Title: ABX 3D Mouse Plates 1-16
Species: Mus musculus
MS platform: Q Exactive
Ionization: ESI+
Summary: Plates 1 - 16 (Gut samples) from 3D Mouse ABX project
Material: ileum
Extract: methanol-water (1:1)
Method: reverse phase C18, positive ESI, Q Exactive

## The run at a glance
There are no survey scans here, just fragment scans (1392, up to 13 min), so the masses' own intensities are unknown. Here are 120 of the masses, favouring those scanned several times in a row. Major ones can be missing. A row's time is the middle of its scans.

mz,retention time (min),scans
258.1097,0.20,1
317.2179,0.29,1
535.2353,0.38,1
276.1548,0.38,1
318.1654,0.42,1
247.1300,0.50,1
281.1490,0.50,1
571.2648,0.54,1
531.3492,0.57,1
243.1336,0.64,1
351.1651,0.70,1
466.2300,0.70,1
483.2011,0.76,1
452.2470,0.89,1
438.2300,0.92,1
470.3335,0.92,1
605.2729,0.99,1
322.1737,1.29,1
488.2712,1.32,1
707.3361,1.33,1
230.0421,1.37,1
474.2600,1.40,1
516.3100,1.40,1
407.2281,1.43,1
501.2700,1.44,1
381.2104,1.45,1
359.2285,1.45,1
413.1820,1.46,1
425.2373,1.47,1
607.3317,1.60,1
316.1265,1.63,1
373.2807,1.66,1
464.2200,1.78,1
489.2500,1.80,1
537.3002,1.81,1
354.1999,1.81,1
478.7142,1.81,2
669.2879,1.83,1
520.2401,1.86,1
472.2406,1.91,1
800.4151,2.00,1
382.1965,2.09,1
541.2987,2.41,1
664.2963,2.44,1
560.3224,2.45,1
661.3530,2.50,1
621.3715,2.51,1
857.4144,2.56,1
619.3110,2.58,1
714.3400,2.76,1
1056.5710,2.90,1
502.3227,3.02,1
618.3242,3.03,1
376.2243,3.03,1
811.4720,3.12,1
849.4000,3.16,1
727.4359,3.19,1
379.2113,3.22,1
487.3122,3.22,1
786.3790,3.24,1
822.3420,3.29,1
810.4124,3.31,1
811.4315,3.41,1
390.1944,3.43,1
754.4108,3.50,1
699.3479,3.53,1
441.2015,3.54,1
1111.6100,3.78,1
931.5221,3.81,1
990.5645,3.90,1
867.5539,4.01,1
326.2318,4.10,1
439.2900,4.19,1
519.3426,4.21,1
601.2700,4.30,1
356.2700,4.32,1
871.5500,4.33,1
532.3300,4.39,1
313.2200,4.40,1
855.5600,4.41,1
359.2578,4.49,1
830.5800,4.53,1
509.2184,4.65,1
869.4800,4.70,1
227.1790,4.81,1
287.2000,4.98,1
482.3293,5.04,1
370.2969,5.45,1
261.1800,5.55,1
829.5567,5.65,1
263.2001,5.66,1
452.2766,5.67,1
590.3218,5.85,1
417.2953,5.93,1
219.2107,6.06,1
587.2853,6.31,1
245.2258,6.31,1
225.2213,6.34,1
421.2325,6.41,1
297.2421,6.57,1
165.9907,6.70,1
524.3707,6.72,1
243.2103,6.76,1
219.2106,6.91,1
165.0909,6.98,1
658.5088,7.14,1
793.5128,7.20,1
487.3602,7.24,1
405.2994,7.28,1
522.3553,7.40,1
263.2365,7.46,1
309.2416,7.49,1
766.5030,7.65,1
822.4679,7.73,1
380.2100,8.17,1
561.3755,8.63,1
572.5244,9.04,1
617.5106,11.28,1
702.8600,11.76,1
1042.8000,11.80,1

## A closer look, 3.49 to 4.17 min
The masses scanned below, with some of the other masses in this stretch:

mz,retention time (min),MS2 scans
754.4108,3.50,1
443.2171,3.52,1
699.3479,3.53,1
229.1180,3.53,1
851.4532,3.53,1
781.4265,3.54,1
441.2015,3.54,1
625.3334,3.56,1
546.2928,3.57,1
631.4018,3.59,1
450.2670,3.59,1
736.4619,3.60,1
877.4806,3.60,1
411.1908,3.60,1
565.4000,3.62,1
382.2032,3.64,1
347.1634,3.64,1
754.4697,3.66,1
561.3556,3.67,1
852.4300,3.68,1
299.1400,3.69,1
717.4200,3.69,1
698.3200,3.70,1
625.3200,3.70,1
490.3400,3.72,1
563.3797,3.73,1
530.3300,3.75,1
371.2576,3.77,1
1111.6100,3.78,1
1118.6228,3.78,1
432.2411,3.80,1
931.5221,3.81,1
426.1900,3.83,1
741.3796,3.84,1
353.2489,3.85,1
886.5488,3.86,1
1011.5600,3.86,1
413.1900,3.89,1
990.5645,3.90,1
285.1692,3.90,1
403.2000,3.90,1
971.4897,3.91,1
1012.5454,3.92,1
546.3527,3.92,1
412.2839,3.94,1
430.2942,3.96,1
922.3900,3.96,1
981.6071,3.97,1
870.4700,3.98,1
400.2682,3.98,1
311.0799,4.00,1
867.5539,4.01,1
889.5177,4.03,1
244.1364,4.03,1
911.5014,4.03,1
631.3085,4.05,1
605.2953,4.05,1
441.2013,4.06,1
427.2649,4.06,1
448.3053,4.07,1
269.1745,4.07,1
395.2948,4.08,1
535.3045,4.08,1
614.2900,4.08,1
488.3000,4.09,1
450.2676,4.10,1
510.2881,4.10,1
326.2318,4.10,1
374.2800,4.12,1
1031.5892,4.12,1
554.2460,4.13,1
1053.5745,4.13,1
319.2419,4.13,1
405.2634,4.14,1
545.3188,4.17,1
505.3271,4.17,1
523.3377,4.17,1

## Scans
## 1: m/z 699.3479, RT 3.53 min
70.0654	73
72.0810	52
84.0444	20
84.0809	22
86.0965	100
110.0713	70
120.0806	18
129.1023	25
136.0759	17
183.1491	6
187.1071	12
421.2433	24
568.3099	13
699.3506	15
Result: By mass alone: 110.0713 C5H8N3+, 86.0965 C5H12N+, 84.0809 C5H10N+, 72.0810 C4H10N+, 70.0654 C4H8N+. Commonly read as 110.0713 (histidine immonium), 86.0965 (leucine or isoleucine immonium), 84.0809 (lysine or pipecolate immonium), though other structures fit.

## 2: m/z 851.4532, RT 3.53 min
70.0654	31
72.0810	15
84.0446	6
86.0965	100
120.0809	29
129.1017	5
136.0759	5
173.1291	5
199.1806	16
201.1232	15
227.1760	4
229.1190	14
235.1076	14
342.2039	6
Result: By mass alone: 120.0809 C8H10N+, 86.0965 C5H12N+, 84.0446 C4H6NO+, 72.0810 C4H10N+, 70.0654 C4H8N+. Commonly read as 120.0809 (phenylalanine immonium), 86.0965 (leucine or isoleucine immonium), 70.0654 (proline immonium), though other structures fit.

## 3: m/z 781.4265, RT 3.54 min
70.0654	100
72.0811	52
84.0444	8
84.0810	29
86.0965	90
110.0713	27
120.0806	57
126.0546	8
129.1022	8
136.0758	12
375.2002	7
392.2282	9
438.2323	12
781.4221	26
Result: By mass alone: 120.0806 C8H10N+, 86.0965 C5H12N+, 84.0810 C5H10N+, 72.0811 C4H10N+, 70.0654 C4H8N+. Commonly read as 120.0806 (phenylalanine immonium), 86.0965 (leucine or isoleucine immonium), 84.0810 (lysine or pipecolate immonium), though other structures fit.

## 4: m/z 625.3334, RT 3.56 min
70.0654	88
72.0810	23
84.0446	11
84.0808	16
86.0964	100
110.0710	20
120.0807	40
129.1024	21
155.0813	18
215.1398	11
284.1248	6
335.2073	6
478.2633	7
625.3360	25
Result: Ion C30H46N6NaO7+, likely [M+Na]+ of C30H46N6O7; structure open. Another ion of the same compound would help confirm this. Estimated probability 0.87.

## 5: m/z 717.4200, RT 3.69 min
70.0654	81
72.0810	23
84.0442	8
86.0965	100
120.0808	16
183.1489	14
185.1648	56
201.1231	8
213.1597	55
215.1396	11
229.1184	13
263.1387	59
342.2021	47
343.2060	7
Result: Assigned product ions: 86.0965 C5H12N+, 70.0654 C4H8N+. Ion C36H57N6O9+, likely [M+H]+ of C36H56N6O9; structure open. Estimated probability 0.96.
Candidates for C36H56N6O9 [M+H]+, with the chance of each:
  CCC(C)C(N)C(=O)NC(C(=O)NC(CCC(=O)O)C(=O)NC(C(=O)N1CCCC1C(=O)NC(Cc1ccccc1)C(=O)O)C(C)CC)C(C)C (in silico): 10%
  something else: 90%

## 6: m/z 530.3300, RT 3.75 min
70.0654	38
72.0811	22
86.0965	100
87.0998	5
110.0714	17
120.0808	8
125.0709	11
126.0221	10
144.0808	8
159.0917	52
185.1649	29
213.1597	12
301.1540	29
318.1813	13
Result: Assigned product ions: 159.0917 C10H11N2+, 86.0965 C5H12N+. Ion C28H44N5O5+, likely [M+H]+ of C28H43N5O5; structure open. Estimated probability 0.97.

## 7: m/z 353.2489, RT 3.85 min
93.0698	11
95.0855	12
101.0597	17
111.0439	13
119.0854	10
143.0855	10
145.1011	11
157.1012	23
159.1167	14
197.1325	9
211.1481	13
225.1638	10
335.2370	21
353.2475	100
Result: Assigned product ions: 335.2370 C24H31O+, 157.1012 C12H13+, 101.0597 C5H9O2+. Ion formula C24H33O2+; adduct and structure open. Estimated probability 0.99.

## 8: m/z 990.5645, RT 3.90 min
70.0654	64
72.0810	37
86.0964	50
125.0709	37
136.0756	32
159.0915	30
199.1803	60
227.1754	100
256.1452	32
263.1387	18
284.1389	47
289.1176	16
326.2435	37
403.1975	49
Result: Assigned ions: 284.1389 C16H18N3O2+, 227.1754 C12H23N2O2+, 199.1803 C11H23N2O+, 125.0709 C6H9N2O+, 86.0964 C5H12N+, 70.0654 C4H8N+. Ion C51H76N9O11+, likely [M+H]+ of C51H75N9O11; structure open. Estimated probability 0.92. Class: Polypeptides.

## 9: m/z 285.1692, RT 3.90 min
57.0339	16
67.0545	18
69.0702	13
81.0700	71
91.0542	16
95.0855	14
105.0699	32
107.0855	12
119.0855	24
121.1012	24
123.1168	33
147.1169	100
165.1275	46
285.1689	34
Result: Ion formula C15H25O5+; adduct and structure open. Estimated probability 0.99.

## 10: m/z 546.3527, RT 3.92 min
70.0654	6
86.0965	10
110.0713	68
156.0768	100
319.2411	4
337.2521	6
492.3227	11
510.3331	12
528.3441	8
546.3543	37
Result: Assigned product ions: 510.3331 C30H44N3O4+, 492.3227 C30H42N3O3+, 156.0768 C6H10N3O2+, 110.0713 C5H8N3+. Ion C30H48N3O6+, likely [M+H]+ of C30H47N3O6; structure open. Estimated probability 0.98.
Candidates for C30H47N3O6 [M+H]+, with the chance of each:
  His-CA, CC(CCC(=O)NC(Cc1cnc[nH]1)C(=O)O)C1CCC2C3C(O)CC4CC(O)CCC4(C)C3CC(O)C12C: 14%
  His-bMCA, CC(CCC(=O)NC(Cc1cnc[nH]1)C(=O)O)C1CCC2C3C(O)C(O)C4CC(O)CCC4(C)C3CCC12C (in silico): 8%
  something else: 78%

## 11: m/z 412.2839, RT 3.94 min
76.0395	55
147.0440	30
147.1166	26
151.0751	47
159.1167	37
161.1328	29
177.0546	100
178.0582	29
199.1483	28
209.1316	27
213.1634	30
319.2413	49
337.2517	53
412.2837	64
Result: Ion formula C26H38NO3+; adduct and structure open. Estimated probability 1.00.

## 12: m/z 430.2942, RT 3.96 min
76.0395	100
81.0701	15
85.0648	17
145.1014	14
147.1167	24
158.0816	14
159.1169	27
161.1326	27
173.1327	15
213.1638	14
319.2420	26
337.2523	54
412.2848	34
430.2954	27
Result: Fragment formulas: 412.2848 C26H38NO3+, 337.2523 C24H33O+, 319.2420 C24H31+, 161.1326 C12H17+, 159.1169 C12H15+, 76.0395 C2H6NO2+. Ion formula C26H40NO4+; adduct and structure open. Estimated probability 1.00. Class: Steroids and steroid derivatives.

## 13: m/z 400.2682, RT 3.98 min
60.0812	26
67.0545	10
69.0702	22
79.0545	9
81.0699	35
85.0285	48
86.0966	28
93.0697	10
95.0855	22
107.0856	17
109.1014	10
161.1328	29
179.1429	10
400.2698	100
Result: Assigned product ions: 161.1328 C12H17+, 86.0966 C5H12N+, 85.0285 C4H5O2+, 81.0699 C6H9+, 69.0702 C5H9+, 60.0812 C3H10N+. [M+H]+ of CAR 14:2;O2, C21H37NO6 (rule-based lipid annotation).

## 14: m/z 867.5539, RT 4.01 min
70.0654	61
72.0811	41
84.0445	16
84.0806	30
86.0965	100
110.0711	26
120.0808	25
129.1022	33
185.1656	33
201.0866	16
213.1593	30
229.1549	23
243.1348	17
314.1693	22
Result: By mass alone: 110.0711 C5H8N3+, 86.0965 C5H12N+, 84.0806 C5H10N+, 72.0811 C4H10N+, 70.0654 C4H8N+. Commonly read as 110.0711 (histidine immonium), 86.0965 (leucine or isoleucine immonium), 84.0806 (lysine or pipecolate immonium), though other structures fit.

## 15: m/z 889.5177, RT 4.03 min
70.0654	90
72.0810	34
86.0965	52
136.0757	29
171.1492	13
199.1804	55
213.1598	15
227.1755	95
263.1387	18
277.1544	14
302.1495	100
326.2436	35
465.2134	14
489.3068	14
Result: Assigned ions: 302.1495 C16H20N3O3+, 227.1755 C12H23N2O2+. [M+H]+ of C47H68N8O9; a weak lead is CC(C)CC(N)C(=O)NC(CC(C)C)C(=O)NC(C(=O)NC(C(=O)NC(Cc1ccc(O)cc1)C(=O)N1CCCC1C(=O)NC(Cc1c[nH]c2ccccc12)C(=O)O)C(C)C)C(C)C or something close to it. Estimated probability 0.62.

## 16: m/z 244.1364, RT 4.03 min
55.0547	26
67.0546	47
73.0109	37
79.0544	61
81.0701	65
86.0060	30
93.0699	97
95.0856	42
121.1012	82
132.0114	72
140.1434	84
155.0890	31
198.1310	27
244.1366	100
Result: Peaks explained: 140.1434 C9H18N+, 132.0114 C4H6NO2S+, 121.1012 C9H13+, 93.0699 C7H9+. Ion formula C12H22NO2S+; adduct and structure open. Estimated probability 0.98.

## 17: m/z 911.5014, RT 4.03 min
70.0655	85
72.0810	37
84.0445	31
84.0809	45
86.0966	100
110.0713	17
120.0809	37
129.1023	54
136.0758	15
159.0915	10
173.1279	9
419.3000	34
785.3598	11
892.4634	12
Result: Comes out with scan 15, and the two masses fit one molecule, C47H68N8O9, as [M+H]+ there and [M+Na]+ here. [M+Na]+ of C47H68N8O9; a weak lead is CC(C)CC(N)C(=O)NC(CC(C)C)C(=O)NC(C(=O)NC(C(=O)NC(Cc1ccc(O)cc1)C(=O)N1CCCC1C(=O)NC(Cc1c[nH]c2ccccc12)C(=O)O)C(C)C)C(C)C or something close to it. Another ion of the same compound would help confirm this. Estimated probability 0.57.

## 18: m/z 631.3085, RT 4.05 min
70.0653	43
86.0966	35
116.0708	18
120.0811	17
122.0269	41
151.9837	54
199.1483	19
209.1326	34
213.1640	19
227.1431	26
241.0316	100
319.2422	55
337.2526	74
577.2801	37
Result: Assigned ions: 227.1431 C16H19O+, 213.1640 C16H21+, 151.9837 C3H6NO2S2+, 122.0269 C3H8NO2S+, 86.0966 C5H12N+, 70.0653 C4H8N+. Ion C30H51N2O8S2+, likely [M+H]+ of C30H50N2O8S2; structure open. Estimated probability 0.92.
Candidates for C30H50N2O8S2 [M+H]+, with the chance of each:
  CC(CCC(=O)NC(CSSCC(N)C(=O)O)C(=O)O)C1CCC2C3C(O)CC4CC(O)CCC4(C)C3CC(O)C12C (in silico): 23%
  something else: 77%

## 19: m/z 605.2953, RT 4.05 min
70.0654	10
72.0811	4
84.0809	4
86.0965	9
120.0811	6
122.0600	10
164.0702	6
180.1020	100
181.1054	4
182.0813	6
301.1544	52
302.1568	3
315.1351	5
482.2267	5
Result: Ion C33H41N4O7+, likely [M+H]+ of C33H40N4O7; structure open. Estimated probability 0.93.

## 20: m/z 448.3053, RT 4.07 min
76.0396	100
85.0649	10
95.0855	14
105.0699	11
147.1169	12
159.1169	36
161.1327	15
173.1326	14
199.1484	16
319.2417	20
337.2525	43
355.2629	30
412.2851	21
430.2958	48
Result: Fragments: 430.2958 C26H40NO4+, 76.0396 C2H6NO2+. Ion C26H42NO5+, likely [M+H]+ of C26H41NO5; structure open. Estimated probability 0.97.
Candidates for C26H41NO5 [M+H]+, with the chance of each:
  7-oxo-glycolithocholate, CC(CCC(=O)NCC(=O)O)C1CCC2C3C(=O)CC4CC(O)CCC4(C)C3CCC12C: 18%
  CC(CCC(=O)NCC(=O)O)C1CCC2C3CC(=O)C4CC(O)CCC4(C)C3CCC12C (in silico): 3%
  something else: 79%

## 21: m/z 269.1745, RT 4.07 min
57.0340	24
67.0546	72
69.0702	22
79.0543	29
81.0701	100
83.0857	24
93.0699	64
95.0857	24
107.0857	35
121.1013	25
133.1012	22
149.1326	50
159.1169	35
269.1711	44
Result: Fragments: 81.0701 C6H9+, 67.0546 C5H7+. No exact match. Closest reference: MG 18:3 ([M+H]+ 353.2686), shifted by -84.0939 (-C6H12). Likely C15H24O4, observed as [M+H]+. Reads as C6H12 fewer (shorter chain). The formula is firmer than the structure.

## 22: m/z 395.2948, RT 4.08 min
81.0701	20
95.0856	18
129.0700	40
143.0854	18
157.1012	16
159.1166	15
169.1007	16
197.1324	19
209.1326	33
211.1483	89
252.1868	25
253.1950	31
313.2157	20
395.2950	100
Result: Assigned ions: 211.1483 C16H19+, 129.0700 C10H9+. Ion formula C27H39O2+; adduct and structure open. Estimated probability 0.99.

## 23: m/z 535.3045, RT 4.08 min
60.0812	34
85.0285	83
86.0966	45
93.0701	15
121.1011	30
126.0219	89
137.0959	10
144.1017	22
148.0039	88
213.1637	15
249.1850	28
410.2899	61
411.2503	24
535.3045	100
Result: By mass alone: 144.1017 C7H14NO2+, 121.1011 C9H13+, 86.0966 C5H12N+, 85.0285 C4H5O2+, 60.0812 C3H10N+. Commonly read as 86.0966 (leucine or isoleucine immonium), 85.0285 (the acylcarnitine marker), though other structures fit.

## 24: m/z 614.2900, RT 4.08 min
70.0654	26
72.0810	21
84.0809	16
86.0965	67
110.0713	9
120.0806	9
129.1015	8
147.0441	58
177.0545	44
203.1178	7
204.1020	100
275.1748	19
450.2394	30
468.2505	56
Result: By mass alone: 120.0806 C8H10N+, 86.0965 C5H12N+, 84.0809 C5H10N+, 72.0810 C4H10N+, 70.0654 C4H8N+. Commonly read as 86.0965 (leucine or isoleucine immonium), 84.0809 (lysine or pipecolate immonium), 70.0654 (proline immonium), though other structures fit.

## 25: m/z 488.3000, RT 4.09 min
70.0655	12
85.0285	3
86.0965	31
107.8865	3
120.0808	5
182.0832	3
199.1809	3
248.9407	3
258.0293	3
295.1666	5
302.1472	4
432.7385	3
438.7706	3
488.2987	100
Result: Ion formula C28H42NO6+; adduct and structure open. Another ion of the same compound would help confirm this. Estimated probability 0.95.

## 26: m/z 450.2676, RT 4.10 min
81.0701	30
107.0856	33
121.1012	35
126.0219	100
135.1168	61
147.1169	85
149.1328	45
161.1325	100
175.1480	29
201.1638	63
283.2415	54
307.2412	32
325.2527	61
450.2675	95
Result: Assigned product ions: 201.1638 C15H21+, 161.1325 C12H17+, 147.1169 C11H15+, 126.0219 C2H8NO3S+. Ion formula C25H40NO4S+; adduct and structure open. Estimated probability 0.99.

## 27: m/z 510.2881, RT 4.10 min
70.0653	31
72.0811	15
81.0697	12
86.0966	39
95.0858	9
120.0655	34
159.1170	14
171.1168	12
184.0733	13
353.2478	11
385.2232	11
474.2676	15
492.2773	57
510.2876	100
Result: Assigned ions: 492.2773 C27H42NO5S+, 120.0655 C4H10NO3+, 86.0966 C5H12N+. Ion formula probably C27H44NO6S+. Estimated probability 0.54.

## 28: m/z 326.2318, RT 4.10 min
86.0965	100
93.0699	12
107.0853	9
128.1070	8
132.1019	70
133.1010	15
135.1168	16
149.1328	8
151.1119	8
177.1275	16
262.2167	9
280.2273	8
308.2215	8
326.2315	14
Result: Peaks explained: 177.1275 C12H17O+, 135.1168 C10H15+, 133.1010 C10H13+, 132.1019 C6H14NO2+, 93.0699 C7H9+, 86.0965 C5H12N+. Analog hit: JA-L-Ile | CCC=CCC1C(=O)CCC1CC(=O)NC(C(=O)O)C(C)CC | [M+H]+ | delta +2.0157 | +H2. That gives C18H31NO4 ([M+H]+). The scaffold is a hypothesis.

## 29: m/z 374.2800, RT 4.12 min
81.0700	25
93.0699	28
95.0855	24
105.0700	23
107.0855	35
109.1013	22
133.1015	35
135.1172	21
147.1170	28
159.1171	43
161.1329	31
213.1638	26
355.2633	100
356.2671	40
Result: By mass alone: 161.1329 C12H17+, 159.1171 C12H15+, 147.1170 C11H15+, 133.1015 C10H13+, 107.0855 C8H11+.

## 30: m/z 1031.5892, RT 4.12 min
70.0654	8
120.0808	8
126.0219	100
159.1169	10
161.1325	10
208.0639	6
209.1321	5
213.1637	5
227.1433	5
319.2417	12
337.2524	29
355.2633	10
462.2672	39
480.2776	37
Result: Assigned product ions: 480.2776 C26H42NO5S+, 462.2672 C26H40NO4S+, 355.2633 C24H35O2+, 126.0219 C2H8NO3S+. Ion formula C52H91N2O14S2+; adduct and structure open. Estimated probability 1.00.

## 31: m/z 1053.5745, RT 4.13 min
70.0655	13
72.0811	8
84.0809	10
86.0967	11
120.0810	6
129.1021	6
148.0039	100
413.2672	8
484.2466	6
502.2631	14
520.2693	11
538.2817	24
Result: Fragments: 120.0810 C8H10N+, 86.0967 C5H12N+, 84.0809 C5H10N+, 72.0811 C4H10N+, 70.0655 C4H8N+. Ion formula C52H90N2NaO14S2+; adduct and structure open. Estimated probability 1.00. Class: Steroids and steroid derivatives.
Candidates for C26H45NO7S [2M+Na]+, with the chance of each:
  taurohyocholic acid, CC(CCC(=O)NCCS(=O)(=O)O)C1CCC2C3C(O)C(O)C4CC(O)CCC4(C)C3CCC12C: 13%
  Taurocholic acid, CC(CCC(=O)NCCS(=O)(=O)O)C1CCC2C3C(O)CC4CC(O)CCC4(C)C3CC(O)C12C: 7%
  something else: 80%

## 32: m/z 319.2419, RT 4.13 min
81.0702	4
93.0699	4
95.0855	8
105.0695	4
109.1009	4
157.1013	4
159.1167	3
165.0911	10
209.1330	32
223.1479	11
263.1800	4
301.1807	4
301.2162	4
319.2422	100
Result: Losses from the precursor: C4H8 to 263.1800. Ion formula probably C24H31+. A better scan would help confirm this. Estimated probability 0.74.

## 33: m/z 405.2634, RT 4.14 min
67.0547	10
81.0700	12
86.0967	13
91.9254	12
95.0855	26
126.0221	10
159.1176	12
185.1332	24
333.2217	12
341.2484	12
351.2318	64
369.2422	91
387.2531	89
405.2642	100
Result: Assigned product ions: 387.2531 C24H35O4+, 369.2422 C24H33O3+, 351.2318 C24H31O2+, 185.1332 C14H17+, 159.1176 C12H15+, 95.0855 C7H11+. Precursor ion composition C24H37O5+; no structure assigned.

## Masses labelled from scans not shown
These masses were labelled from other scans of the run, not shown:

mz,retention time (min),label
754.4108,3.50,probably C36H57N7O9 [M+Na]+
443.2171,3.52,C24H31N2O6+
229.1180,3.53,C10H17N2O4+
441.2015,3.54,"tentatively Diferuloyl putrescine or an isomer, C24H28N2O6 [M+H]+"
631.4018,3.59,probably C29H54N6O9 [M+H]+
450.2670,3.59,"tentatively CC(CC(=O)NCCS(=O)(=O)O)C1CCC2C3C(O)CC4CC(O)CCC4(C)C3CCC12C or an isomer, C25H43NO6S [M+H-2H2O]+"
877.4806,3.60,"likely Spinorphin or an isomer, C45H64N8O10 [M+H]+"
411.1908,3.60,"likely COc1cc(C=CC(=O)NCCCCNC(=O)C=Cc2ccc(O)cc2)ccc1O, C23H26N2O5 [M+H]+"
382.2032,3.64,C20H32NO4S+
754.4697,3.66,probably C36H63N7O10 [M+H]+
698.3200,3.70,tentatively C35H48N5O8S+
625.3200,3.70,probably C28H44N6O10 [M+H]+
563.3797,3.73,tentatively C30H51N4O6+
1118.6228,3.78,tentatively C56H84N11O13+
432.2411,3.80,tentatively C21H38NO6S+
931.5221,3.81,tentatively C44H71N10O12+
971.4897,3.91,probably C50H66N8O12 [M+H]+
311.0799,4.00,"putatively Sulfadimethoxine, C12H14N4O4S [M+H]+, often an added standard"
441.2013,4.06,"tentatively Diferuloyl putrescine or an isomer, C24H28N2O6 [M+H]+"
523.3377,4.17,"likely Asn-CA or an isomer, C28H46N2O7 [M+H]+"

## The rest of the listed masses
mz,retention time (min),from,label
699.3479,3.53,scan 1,unknown
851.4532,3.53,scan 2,unknown
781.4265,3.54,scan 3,unknown
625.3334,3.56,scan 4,probably C30H46N6O7 [M+Na]+
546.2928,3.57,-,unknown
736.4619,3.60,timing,probably [M+H-H2O]+ of the molecule that gives 754.4697 (C36H63N7O10)
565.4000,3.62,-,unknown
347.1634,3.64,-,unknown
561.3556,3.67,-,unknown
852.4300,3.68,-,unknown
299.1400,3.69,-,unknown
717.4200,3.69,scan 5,probably C36H56N6O9 [M+H]+
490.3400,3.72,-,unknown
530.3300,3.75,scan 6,probably C28H43N5O5 [M+H]+
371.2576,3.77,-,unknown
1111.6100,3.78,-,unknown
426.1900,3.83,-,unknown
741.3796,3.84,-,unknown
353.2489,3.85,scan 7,C24H33O2+
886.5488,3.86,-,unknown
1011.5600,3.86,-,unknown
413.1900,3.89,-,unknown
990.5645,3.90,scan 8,probably C51H75N9O11 [M+H]+
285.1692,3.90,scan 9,C15H25O5+
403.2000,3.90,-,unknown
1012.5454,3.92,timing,probably [M+Na]+ of the molecule that gives 990.5645 (C51H75N9O11)
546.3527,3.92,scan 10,probably C30H47N3O6 [M+H]+
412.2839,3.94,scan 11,C26H38NO3+
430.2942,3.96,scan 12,C26H40NO4+
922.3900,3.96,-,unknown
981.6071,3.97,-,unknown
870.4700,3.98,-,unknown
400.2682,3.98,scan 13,"CAR 14:2;O2, C21H37NO6 [M+H]+"
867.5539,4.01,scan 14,unknown
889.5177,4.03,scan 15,"tentatively CC(C)CC(N)C(=O)NC(CC(C)C)C(=O)NC(C(=O)NC(C(=O)NC(Cc1ccc(O)cc1)C(=O)N1CCCC1C(=O)NC(Cc1c[nH]c2ccccc12)C(=O)O)C(C)C)C(C)C or an isomer, C47H68N8O9 [M+H]+"
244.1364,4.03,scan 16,C12H22NO2S+
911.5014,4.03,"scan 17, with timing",probably [M+Na]+ of the molecule that gives 889.5177 (C47H68N8O9)
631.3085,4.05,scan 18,probably C30H50N2O8S2 [M+H]+
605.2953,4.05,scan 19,probably C33H40N4O7 [M+H]+
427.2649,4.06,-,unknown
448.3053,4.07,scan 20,probably C26H41NO5 [M+H]+
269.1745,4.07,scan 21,probably C15H24O4 [M+H]+
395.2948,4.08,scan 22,C27H39O2+
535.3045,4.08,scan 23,unknown
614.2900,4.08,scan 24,unknown
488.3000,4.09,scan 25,probably C28H42NO6+
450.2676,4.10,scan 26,C25H40NO4S+
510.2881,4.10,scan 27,tentatively C27H44NO6S+
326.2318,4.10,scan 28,probably C18H31NO4 [M+H]+
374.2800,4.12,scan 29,unknown
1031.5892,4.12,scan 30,C52H91N2O14S2+
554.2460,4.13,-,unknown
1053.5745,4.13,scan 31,C52H90N2NaO14S2+
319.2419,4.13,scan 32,tentatively C24H31+
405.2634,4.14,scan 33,C24H37O5+
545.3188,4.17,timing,probably [M+Na]+ of the molecule that gives 523.3377 (likely Asn-CA or an isomer)
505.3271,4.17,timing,probably [M+H-H2O]+ of the molecule that gives 523.3377 (likely Asn-CA or an isomer)

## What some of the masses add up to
- At 3.66 min, 2 masses probably come from one molecule, C36H63N7O10: 754.4697 [M+H]+ and 736.4619 [M+H-H2O]+.
- At 3.90 min, 2 masses probably come from one molecule, C51H75N9O11: 990.5645 [M+H]+ and 1012.5454 [M+Na]+.
- At 4.03 min, 2 masses probably come from one molecule, tentatively CC(C)CC(N)C(=O)NC(CC(C)C)C(=O)NC(C(=O)NC(C(=O)NC(Cc1ccc(O)cc1)C(=O)N1CCCC1C(=O)NC(Cc1c[nH]c2ccccc12)C(=O)O)C(C)C)C(C)C or an isomer (C47H68N8O9): 889.5177 [M+H]+ and 911.5014 [M+Na]+.
- At 4.17 min, 3 masses probably come from one molecule, likely Asn-CA or an isomer (C28H46N2O7): 523.3377 [M+H]+, 545.3188 [M+Na]+ and 505.3271 [M+H-H2O]+.